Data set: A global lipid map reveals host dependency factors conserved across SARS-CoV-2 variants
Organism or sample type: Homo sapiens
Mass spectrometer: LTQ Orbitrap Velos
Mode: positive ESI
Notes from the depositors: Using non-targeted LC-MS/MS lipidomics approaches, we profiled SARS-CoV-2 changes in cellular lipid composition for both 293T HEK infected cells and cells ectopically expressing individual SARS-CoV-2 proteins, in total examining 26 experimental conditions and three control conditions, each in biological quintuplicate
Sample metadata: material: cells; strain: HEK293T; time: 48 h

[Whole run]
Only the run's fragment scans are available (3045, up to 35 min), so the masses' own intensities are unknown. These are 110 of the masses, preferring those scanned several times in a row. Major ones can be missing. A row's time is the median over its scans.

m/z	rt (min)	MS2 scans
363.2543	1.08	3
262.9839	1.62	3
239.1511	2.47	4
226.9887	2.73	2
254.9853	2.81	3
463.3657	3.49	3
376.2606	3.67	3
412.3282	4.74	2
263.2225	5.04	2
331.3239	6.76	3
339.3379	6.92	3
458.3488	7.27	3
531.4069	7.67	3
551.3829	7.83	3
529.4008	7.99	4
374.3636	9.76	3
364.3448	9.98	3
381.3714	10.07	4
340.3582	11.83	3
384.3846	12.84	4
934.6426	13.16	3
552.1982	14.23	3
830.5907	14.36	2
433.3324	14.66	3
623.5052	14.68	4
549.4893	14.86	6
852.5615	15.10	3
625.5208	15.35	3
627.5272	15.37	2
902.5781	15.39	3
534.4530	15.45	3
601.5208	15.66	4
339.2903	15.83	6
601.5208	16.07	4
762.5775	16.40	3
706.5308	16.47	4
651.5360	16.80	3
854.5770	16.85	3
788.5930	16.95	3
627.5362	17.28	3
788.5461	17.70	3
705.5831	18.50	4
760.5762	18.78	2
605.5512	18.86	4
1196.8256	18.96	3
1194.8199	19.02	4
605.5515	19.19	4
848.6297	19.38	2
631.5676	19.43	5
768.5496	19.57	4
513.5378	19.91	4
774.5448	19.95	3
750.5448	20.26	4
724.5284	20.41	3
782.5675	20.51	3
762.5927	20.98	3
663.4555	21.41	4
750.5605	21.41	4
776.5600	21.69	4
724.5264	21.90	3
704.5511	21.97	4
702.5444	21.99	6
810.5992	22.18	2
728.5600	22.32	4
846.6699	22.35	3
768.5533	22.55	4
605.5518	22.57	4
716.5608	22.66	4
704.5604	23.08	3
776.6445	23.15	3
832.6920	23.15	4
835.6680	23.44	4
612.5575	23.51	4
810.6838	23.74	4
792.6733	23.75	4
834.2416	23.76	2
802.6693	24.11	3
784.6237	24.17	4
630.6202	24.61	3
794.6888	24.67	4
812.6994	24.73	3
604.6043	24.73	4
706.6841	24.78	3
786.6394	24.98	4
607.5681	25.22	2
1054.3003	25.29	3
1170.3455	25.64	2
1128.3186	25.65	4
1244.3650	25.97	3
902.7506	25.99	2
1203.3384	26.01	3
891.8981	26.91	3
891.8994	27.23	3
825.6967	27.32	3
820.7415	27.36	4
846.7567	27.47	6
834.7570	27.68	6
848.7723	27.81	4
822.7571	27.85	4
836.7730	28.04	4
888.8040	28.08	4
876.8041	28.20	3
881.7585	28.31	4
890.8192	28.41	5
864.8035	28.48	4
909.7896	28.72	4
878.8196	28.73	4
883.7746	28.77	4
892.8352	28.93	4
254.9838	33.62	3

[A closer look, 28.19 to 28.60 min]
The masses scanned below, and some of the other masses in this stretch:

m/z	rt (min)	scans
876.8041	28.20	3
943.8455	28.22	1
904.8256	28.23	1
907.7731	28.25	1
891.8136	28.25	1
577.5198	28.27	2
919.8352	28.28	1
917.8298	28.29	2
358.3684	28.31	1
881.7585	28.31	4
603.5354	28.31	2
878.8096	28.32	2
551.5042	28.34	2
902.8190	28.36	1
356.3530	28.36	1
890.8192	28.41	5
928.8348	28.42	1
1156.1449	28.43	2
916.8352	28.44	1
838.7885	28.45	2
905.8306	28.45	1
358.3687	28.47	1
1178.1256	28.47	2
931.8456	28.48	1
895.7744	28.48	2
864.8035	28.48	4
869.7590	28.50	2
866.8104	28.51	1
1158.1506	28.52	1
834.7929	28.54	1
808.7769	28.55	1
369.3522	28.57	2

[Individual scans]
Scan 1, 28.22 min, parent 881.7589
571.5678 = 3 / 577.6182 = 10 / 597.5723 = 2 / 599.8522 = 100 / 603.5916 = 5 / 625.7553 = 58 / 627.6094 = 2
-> Ion formula C55H102NaO6+; adduct and structure open. A better scan would help confirm this.

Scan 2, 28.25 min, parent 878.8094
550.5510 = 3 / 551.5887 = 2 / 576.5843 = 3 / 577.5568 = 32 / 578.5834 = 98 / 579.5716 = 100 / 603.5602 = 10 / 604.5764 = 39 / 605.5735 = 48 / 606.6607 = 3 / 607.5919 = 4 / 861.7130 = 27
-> Best ion formula, uncertain: C55H106NO6+. What was isolated is the M+2 isotope of that ion.

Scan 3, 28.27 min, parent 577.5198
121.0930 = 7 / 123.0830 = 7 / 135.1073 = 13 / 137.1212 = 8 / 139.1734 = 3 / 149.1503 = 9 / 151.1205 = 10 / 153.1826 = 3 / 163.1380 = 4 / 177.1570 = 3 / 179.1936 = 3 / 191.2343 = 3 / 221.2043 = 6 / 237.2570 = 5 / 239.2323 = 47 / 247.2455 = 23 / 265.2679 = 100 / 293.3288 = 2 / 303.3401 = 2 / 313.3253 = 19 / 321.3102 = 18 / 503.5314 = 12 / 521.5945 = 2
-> Ion formula C37H69O4+; adduct and structure open. A better scan would help confirm this. Much of the strong signal is not assigned to this ion.

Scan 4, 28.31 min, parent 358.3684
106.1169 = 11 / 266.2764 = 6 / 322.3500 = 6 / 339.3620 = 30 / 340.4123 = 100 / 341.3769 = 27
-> Best ion formula, uncertain: C22H48NO2+. Much of the strong signal is not assigned to this ion.

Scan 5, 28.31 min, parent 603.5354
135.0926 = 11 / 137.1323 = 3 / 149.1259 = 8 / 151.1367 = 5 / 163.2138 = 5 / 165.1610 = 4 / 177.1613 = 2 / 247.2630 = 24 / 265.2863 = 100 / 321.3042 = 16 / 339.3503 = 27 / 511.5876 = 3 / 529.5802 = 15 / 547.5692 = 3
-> Ion formula C39H71O4+; adduct and structure open. A better scan would help confirm this. Much of the strong signal is not assigned to this ion.

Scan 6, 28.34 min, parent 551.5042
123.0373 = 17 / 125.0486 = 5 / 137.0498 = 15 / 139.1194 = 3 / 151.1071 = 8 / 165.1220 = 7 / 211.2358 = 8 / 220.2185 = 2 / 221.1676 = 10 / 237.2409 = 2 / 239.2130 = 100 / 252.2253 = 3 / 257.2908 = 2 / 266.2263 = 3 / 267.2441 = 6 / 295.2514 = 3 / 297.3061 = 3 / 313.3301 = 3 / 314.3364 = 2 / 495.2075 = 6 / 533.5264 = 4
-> Ion formula C35H67O4+; adduct and structure open. A better scan would help confirm this.

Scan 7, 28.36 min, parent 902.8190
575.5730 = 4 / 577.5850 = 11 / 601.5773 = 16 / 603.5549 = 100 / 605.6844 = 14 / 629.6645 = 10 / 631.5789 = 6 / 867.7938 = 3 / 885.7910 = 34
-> Ion formula C57H108NO6+; adduct and structure open.

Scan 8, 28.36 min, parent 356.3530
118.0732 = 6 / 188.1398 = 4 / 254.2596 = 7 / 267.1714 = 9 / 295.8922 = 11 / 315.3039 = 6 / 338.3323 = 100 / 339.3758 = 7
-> Ion formula C22H46NO2+; adduct and structure open. Much of the strong signal is not assigned to this ion.

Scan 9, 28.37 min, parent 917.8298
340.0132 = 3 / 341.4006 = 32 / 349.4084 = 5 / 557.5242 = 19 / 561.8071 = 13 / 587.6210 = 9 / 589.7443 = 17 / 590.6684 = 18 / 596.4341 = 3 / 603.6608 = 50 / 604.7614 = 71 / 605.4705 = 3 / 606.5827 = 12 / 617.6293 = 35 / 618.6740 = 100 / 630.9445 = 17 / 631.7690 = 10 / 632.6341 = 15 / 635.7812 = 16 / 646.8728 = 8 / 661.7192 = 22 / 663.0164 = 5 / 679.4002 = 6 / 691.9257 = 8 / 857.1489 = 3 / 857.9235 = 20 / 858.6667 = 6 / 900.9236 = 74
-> Best ion formula, uncertain: C57H109N2O6+. Another ion of the same compound would help confirm this.

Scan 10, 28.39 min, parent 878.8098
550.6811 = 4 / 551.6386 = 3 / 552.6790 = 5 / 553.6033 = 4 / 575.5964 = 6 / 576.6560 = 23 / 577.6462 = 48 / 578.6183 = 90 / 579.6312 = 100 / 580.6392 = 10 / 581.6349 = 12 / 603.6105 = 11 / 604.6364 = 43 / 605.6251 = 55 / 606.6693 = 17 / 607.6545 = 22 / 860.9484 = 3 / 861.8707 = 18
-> Ion formula C55H106NO6+; adduct and structure open. What was isolated is the M+2 isotope of that ion.

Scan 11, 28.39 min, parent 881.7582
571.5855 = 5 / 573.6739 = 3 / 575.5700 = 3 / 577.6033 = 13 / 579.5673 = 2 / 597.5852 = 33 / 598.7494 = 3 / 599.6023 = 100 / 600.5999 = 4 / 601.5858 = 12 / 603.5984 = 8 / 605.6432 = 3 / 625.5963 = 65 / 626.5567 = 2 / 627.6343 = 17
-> Ion formula C55H102NaO6+; adduct and structure open. A better scan would help confirm this.

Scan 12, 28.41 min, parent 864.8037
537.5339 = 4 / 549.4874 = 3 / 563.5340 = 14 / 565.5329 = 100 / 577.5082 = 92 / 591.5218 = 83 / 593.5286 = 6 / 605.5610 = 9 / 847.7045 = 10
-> Ion formula C54H106NO6+; adduct and structure open. Confidence 0.98.
Assigned peaks: 591.5218: C37H69NO4+•; 577.5082: C36H67NO4+•

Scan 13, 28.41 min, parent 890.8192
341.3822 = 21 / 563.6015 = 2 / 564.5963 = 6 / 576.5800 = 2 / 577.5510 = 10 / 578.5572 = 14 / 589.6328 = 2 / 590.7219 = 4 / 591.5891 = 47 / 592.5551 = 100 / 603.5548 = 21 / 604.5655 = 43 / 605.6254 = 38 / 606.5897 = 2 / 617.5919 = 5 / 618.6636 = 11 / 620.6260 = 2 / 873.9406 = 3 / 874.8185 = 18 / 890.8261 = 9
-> Best ion formula, uncertain: C56H108NO6+.

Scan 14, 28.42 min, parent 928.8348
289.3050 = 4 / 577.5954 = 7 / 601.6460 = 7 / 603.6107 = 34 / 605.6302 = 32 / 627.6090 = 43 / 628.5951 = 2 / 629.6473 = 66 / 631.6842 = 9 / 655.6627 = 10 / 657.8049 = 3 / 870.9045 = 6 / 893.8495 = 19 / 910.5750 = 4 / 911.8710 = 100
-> Ion formula C59H110NO6+; adduct and structure open. Confidence 0.98.
Assigned peaks: 655.6627: C42H87O4+; 627.6090: C43H79O2+; 603.6107: C41H79O2+; 577.5954: C39H77O2+

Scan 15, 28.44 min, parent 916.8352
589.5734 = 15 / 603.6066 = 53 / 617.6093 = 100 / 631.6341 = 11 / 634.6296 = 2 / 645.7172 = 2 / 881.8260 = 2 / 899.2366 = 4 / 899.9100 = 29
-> Ion formula C58H110NO6+; adduct and structure open. A better scan would help confirm this.

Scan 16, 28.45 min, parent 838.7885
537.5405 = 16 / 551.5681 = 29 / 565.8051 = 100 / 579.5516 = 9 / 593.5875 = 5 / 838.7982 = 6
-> Best ion formula, uncertain: C52H104NO6+. Much of the strong signal is not assigned to this ion.

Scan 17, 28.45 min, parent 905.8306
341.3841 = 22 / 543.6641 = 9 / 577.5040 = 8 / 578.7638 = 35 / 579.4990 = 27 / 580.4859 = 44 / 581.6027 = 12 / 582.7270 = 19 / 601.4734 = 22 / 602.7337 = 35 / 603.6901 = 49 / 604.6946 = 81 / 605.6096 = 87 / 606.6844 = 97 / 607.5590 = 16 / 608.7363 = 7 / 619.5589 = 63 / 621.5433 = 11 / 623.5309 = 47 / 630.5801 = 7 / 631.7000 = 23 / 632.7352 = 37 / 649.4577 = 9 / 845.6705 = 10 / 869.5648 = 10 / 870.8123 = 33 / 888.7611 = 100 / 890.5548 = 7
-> Ion formula C56H109N2O6+; adduct and structure open. Another ion of the same compound would help confirm this.

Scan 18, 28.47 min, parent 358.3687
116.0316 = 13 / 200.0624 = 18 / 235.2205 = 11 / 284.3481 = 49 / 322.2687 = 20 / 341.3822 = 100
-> Best ion formula, uncertain: C22H48NO2+. Much of the strong signal is not assigned to this ion.

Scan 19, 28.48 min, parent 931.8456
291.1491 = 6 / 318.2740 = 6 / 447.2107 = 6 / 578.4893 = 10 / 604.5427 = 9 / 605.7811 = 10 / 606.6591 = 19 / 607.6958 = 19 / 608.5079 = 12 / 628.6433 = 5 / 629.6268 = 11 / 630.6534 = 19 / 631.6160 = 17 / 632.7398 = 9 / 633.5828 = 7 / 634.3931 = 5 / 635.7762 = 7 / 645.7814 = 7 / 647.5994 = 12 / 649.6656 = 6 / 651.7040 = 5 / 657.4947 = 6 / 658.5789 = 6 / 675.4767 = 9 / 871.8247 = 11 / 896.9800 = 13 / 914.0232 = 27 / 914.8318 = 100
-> Best ion formula, uncertain: C58H111N2O6+. Another ion of the same compound would help confirm this.

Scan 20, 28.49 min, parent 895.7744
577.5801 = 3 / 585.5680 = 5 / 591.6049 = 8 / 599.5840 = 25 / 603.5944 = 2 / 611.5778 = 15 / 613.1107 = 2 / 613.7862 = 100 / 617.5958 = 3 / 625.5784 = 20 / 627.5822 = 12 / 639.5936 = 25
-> Ion formula C56H104NaO6+; adduct and structure open. A better scan would help confirm this. Much of the strong signal is not assigned to this ion.

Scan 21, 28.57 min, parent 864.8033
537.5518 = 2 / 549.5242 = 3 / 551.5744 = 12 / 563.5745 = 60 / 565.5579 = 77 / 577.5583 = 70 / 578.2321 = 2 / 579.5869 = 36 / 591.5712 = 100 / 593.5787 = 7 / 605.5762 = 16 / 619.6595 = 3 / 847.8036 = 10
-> Best ion formula, uncertain: C54H106NO6+.
Assigned peaks: 591.5712: C39H75O3+; 577.5583: C38H73O3+; 565.5579: C37H73O3+

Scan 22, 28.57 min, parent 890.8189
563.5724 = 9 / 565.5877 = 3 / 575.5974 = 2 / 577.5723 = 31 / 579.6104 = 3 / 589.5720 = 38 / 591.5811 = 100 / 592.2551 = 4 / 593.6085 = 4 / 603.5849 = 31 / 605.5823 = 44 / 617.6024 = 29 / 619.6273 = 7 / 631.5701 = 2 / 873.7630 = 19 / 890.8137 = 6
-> Ion formula C56H108NO6+; adduct and structure open. A better scan would help confirm this.

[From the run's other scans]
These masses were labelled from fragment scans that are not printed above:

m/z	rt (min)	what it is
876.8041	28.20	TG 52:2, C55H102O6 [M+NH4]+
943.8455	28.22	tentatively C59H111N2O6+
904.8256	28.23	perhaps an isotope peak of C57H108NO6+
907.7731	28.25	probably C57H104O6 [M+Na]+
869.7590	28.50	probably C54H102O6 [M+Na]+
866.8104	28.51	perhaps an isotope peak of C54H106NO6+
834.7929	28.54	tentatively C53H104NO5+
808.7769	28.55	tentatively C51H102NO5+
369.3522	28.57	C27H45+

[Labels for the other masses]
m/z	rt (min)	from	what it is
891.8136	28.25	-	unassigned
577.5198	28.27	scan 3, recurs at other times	probably C37H69O4+ (the spectrum may be mixed) (perhaps background, or a peak's tail)
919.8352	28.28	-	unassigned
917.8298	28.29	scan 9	tentatively C57H109N2O6+
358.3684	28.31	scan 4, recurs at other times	tentatively C22H48NO2+ (the spectrum may be mixed) (perhaps background, or a peak's tail)
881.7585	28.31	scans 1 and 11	probably C55H102NaO6+
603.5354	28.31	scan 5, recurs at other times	probably C39H71O4+ (the spectrum may be mixed) (perhaps background, or a peak's tail)
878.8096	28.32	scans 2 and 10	perhaps an isotope peak of C55H106NO6+
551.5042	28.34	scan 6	probably C35H67O4+
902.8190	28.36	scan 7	probably C57H108NO6+
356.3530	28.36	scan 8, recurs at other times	probably C22H46NO2+ (the spectrum may be mixed) (perhaps background, or a peak's tail)
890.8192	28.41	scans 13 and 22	tentatively C56H108NO6+
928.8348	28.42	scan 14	C59H110NO6+
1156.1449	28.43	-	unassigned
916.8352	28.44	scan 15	probably C58H110NO6+
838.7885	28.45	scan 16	tentatively C52H104NO6+ (the spectrum may be mixed)
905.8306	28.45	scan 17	probably C56H109N2O6+
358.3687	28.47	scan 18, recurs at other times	tentatively C22H48NO2+ (the spectrum may be mixed) (perhaps background, or a peak's tail)
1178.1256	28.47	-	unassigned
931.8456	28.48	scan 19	tentatively C58H111N2O6+
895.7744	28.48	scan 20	probably C56H104NaO6+ (the spectrum may be mixed)
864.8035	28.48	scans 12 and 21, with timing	probably [M+NH4]+ of the molecule that gives 869.7590 (C54H102O6)
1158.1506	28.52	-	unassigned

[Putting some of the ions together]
- At 28.50 min, 2 masses probably come from one molecule, C54H102O6: 869.7590 [M+Na]+ and 864.8035 [M+NH4]+.